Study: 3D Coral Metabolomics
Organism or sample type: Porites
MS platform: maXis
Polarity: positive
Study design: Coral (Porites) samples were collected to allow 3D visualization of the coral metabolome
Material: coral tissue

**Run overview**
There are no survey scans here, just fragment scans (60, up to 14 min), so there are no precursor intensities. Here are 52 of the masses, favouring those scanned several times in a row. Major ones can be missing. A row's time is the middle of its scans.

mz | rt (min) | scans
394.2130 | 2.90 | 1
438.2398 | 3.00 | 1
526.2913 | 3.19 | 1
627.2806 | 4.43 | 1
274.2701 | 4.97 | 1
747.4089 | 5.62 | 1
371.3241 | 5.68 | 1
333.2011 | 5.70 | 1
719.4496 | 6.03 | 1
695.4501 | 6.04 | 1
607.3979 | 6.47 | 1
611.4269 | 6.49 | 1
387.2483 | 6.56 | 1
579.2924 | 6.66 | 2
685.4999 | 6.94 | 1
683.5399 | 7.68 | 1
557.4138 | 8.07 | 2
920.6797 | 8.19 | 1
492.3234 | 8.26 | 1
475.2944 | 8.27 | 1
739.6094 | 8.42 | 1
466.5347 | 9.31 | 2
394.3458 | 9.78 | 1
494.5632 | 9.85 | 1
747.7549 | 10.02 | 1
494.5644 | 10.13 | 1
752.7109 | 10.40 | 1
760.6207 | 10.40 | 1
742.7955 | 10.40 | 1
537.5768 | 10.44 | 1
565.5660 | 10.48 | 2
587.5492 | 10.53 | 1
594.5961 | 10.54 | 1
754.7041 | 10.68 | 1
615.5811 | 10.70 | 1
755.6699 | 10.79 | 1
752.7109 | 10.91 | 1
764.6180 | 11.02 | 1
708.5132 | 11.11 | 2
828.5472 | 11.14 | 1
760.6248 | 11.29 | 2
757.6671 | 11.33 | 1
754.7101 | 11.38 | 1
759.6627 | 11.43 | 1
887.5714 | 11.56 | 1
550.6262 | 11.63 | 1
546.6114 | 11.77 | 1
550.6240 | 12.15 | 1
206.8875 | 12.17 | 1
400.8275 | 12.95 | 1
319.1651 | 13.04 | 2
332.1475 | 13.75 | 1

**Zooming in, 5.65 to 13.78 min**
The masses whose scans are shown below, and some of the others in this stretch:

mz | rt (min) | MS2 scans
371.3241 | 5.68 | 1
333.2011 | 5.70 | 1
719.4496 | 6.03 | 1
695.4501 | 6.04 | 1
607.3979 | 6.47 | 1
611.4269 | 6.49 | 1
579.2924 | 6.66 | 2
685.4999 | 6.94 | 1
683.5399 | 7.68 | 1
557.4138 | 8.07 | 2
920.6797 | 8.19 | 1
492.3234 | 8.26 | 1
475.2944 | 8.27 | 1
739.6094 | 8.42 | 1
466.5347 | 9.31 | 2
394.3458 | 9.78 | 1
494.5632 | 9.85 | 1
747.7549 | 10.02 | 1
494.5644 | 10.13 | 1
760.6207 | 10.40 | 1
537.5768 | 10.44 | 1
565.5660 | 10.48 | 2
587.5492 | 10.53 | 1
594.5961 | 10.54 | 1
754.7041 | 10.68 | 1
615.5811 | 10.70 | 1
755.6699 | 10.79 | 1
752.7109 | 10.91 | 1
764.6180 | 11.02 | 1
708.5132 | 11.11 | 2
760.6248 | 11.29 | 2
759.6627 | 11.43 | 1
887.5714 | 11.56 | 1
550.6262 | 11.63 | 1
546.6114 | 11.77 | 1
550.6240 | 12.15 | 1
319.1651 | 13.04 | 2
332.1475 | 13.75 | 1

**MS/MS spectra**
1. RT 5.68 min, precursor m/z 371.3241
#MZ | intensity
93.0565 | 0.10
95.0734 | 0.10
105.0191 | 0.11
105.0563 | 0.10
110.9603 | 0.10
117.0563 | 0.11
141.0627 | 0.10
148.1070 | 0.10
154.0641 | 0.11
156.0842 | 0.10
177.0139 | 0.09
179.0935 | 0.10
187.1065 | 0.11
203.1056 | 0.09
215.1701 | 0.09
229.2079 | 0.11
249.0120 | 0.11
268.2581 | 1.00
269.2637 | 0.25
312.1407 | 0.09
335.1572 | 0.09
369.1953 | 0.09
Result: Composition C21H43N2O3+; not identified further. A better scan would help confirm this. Much of the strong signal is not assigned to this ion.

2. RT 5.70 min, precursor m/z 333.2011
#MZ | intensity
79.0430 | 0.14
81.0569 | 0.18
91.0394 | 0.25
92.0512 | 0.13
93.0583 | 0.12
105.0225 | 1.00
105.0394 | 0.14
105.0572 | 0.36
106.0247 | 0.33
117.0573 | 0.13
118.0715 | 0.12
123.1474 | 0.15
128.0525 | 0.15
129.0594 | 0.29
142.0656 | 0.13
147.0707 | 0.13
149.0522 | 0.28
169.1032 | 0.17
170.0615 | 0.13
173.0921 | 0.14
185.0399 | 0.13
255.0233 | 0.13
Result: Small ions: 142.0656 C10H8N+, 91.0394 C3H7O3+. Formula: undetermined. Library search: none.

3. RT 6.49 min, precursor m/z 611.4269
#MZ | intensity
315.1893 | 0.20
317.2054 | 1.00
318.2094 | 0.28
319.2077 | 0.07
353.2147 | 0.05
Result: Candidate ion formulas, none certain: C33H59N2O8+ 0.16. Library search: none.

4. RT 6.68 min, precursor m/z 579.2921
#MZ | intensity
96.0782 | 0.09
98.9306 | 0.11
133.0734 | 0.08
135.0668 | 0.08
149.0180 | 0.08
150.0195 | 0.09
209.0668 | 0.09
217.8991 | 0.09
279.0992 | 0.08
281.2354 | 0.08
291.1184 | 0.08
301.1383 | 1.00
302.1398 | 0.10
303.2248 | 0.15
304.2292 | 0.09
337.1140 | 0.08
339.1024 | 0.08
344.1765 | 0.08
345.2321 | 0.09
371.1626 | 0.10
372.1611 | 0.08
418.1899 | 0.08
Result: Tentative composition C32H44NaO8+. A better scan would help confirm this.

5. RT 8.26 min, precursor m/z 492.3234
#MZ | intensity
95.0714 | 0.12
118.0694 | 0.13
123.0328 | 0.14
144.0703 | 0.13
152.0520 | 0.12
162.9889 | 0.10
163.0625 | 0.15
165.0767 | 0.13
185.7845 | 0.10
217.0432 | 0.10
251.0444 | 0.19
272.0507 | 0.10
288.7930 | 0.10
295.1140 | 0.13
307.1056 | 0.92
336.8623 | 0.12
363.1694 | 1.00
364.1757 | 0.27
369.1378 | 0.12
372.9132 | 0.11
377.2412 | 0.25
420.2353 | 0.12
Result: Tentative composition C28H47NO4P+. Another ion of the same compound would help confirm this. Much of the strong signal is not assigned to this ion.

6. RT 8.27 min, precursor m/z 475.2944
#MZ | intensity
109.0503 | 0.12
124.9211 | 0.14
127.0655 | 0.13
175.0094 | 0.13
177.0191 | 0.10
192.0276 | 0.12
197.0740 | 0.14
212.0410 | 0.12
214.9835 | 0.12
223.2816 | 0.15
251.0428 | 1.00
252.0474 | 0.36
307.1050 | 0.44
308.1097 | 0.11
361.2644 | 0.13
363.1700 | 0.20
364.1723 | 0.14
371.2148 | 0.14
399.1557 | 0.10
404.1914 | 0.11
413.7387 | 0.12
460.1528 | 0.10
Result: Tentative composition C28H44O4P+. A better scan would help confirm this. Much of the strong signal is not assigned to this ion.

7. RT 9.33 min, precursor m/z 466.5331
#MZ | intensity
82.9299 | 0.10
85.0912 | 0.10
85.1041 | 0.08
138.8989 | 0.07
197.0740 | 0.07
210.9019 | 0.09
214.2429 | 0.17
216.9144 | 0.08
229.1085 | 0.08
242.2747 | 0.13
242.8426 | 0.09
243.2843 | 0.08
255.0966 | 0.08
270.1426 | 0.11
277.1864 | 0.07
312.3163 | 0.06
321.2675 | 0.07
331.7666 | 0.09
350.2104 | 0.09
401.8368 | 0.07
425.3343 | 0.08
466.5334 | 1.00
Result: Tentative composition C32H68N+. A better scan would help confirm this.

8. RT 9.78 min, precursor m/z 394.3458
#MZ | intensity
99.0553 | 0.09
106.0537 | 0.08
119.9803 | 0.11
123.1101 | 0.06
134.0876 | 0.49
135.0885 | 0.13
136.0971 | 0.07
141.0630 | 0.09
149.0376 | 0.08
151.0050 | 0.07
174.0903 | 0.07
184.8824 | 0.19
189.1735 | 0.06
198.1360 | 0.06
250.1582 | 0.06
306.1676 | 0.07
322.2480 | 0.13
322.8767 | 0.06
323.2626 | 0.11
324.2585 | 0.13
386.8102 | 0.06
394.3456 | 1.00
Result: Composition C28H44N+; not identified further. A better scan would help confirm this.

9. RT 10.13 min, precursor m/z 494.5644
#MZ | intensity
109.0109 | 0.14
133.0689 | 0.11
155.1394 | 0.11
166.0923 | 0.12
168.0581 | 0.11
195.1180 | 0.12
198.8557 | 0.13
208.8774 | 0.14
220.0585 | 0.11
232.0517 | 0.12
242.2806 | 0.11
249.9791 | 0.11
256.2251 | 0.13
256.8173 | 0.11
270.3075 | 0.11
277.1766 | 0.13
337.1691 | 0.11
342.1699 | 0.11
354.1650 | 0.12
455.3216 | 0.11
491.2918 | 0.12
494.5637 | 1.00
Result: Tentative composition C34H72N+. A better scan would help confirm this. Much of the strong signal is not assigned to this ion.

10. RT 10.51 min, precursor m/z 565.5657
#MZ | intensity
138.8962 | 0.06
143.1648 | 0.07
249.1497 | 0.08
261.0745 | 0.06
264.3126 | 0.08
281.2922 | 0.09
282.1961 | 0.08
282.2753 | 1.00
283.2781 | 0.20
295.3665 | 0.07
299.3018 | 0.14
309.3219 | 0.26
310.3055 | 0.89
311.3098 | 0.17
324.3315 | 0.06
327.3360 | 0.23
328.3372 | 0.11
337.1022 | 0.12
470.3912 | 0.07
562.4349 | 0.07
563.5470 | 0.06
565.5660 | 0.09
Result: Composition C36H73N2O2+; not identified further. A better scan would help confirm this. Much of the strong signal is not assigned to this ion.

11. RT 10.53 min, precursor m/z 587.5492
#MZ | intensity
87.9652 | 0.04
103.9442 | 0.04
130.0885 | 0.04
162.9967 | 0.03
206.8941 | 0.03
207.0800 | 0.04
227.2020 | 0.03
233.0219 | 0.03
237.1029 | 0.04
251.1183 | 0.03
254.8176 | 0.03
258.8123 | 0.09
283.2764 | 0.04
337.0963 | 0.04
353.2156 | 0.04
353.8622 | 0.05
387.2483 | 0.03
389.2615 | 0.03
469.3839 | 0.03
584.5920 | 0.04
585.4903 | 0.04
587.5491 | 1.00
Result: Tentative composition C36H72N2NaO2+. Another ion of the same compound would help confirm this.

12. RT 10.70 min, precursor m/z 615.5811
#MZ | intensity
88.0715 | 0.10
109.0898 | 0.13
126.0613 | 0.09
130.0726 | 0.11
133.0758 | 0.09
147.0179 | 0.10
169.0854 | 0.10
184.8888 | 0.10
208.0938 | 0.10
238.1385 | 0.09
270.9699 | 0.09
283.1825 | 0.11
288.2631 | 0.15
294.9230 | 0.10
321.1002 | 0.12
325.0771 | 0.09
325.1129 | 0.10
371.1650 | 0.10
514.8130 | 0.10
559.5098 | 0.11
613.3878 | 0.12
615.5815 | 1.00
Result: Tentative composition C38H76N2NaO2+. Another ion of the same compound would help confirm this.

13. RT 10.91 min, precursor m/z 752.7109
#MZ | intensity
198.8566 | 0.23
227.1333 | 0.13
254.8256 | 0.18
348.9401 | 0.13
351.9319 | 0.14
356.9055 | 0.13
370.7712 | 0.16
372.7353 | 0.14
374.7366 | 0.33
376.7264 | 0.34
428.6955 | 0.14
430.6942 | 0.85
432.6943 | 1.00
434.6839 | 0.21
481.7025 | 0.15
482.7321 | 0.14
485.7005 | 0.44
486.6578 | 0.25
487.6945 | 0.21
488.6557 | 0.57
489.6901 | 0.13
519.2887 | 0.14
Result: Tentative composition C47H94NO5+. A better scan would help confirm this. Much of the strong signal is not assigned to this ion.

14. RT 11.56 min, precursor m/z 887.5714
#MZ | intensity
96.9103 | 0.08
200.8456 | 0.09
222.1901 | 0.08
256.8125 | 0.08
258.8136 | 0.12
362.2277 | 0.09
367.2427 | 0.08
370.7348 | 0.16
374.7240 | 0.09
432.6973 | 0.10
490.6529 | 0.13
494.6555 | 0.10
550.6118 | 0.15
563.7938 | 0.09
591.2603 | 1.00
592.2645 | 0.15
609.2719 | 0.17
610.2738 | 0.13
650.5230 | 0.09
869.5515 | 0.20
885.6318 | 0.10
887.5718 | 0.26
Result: Tentative composition C55H75N4O6+. A better scan would help confirm this.
Peak formulas, by exact mass: 362.2277 C16H32N3O6+; 367.2427 C28H31+; 591.2603 C35H35N4O5+; 609.2719 C35H37N4O6+; 650.5230 C41H68N3O3+; 869.5515 C55H73N4O5+ (loss of H2O); 887.5718 precursor
Structure candidates for C55H74N4O6 [M+H]+, most likely first: Bacteriochlorophyll B, CC=C1c2cc3[nH]c4c(c3C)C(=O)C(C(=O)OC)c4c3nc(cc4[nH]c(cc(n2)C1C)c(C(C)=O)c4C)C(C)C3CCC(=O)OCC=C(C)CCCC(C)CCCC(C)CCCC(C)C, p=0.13; C=Cc1c(=CO)c2cc3nc(c4c5nc(cc6[nH]c(cc1[nH]2)c(C)c6CC)=C(C)C5=C(O)C4C(=O)OC)C(CCC(=O)OCC=C(C)CCCC(C)CCCC(C)CCCC(C)C)C3C, p=0.03; other, p=0.84

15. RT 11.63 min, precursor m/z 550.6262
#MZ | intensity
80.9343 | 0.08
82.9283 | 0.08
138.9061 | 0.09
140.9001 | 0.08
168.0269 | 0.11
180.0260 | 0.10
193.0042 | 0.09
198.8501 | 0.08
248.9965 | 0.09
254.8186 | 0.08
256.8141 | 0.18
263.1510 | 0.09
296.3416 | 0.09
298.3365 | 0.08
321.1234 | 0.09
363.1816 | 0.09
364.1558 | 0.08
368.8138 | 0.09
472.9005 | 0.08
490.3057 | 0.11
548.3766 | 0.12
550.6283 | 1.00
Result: Tentative composition C38H80N+. A better scan would help confirm this.

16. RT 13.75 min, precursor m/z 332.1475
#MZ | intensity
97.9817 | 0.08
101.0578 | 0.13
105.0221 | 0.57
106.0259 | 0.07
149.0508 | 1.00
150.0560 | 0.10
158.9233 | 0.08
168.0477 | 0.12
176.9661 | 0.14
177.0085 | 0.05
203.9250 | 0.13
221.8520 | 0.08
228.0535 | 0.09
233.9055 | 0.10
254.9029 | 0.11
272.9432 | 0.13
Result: Tentative composition C18H22NO5+. A better scan would help confirm this. Much of the strong signal is not assigned to this ion.

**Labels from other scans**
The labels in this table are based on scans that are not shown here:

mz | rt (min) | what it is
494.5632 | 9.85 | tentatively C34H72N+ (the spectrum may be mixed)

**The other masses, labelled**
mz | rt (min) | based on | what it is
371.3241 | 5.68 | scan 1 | probably C21H43N2O3+ (the spectrum may be mixed)
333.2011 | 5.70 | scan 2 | unknown
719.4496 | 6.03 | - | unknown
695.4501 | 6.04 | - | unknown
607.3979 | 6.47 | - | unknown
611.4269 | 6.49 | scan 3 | unknown
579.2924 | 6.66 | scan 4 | tentatively C32H44NaO8+
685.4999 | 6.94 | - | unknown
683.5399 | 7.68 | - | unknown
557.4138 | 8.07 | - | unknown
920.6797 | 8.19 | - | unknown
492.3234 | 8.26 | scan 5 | tentatively C28H47NO4P+ (the spectrum may be mixed)
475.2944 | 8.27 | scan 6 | tentatively C28H44O4P+ (the spectrum may be mixed)
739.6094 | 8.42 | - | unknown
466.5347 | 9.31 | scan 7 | tentatively C32H68N+
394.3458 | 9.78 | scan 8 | probably C28H44N+
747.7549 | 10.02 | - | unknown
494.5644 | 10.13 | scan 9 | tentatively C34H72N+ (the spectrum may be mixed)
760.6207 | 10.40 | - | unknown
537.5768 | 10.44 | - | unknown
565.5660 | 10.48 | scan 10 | probably C36H73N2O2+ (the spectrum may be mixed)
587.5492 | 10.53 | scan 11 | tentatively C36H72N2NaO2+
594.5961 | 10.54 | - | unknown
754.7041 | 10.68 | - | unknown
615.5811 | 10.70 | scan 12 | tentatively C38H76N2NaO2+
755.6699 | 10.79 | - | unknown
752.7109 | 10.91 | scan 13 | tentatively C47H94NO5+ (the spectrum may be mixed)
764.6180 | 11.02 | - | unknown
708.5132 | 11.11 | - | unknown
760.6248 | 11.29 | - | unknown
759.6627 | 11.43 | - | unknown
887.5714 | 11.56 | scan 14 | tentatively C55H75N4O6+
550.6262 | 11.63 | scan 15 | tentatively C38H80N+
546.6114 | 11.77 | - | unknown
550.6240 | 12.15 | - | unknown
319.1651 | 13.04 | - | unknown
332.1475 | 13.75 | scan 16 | tentatively C18H22NO5+ (the spectrum may be mixed)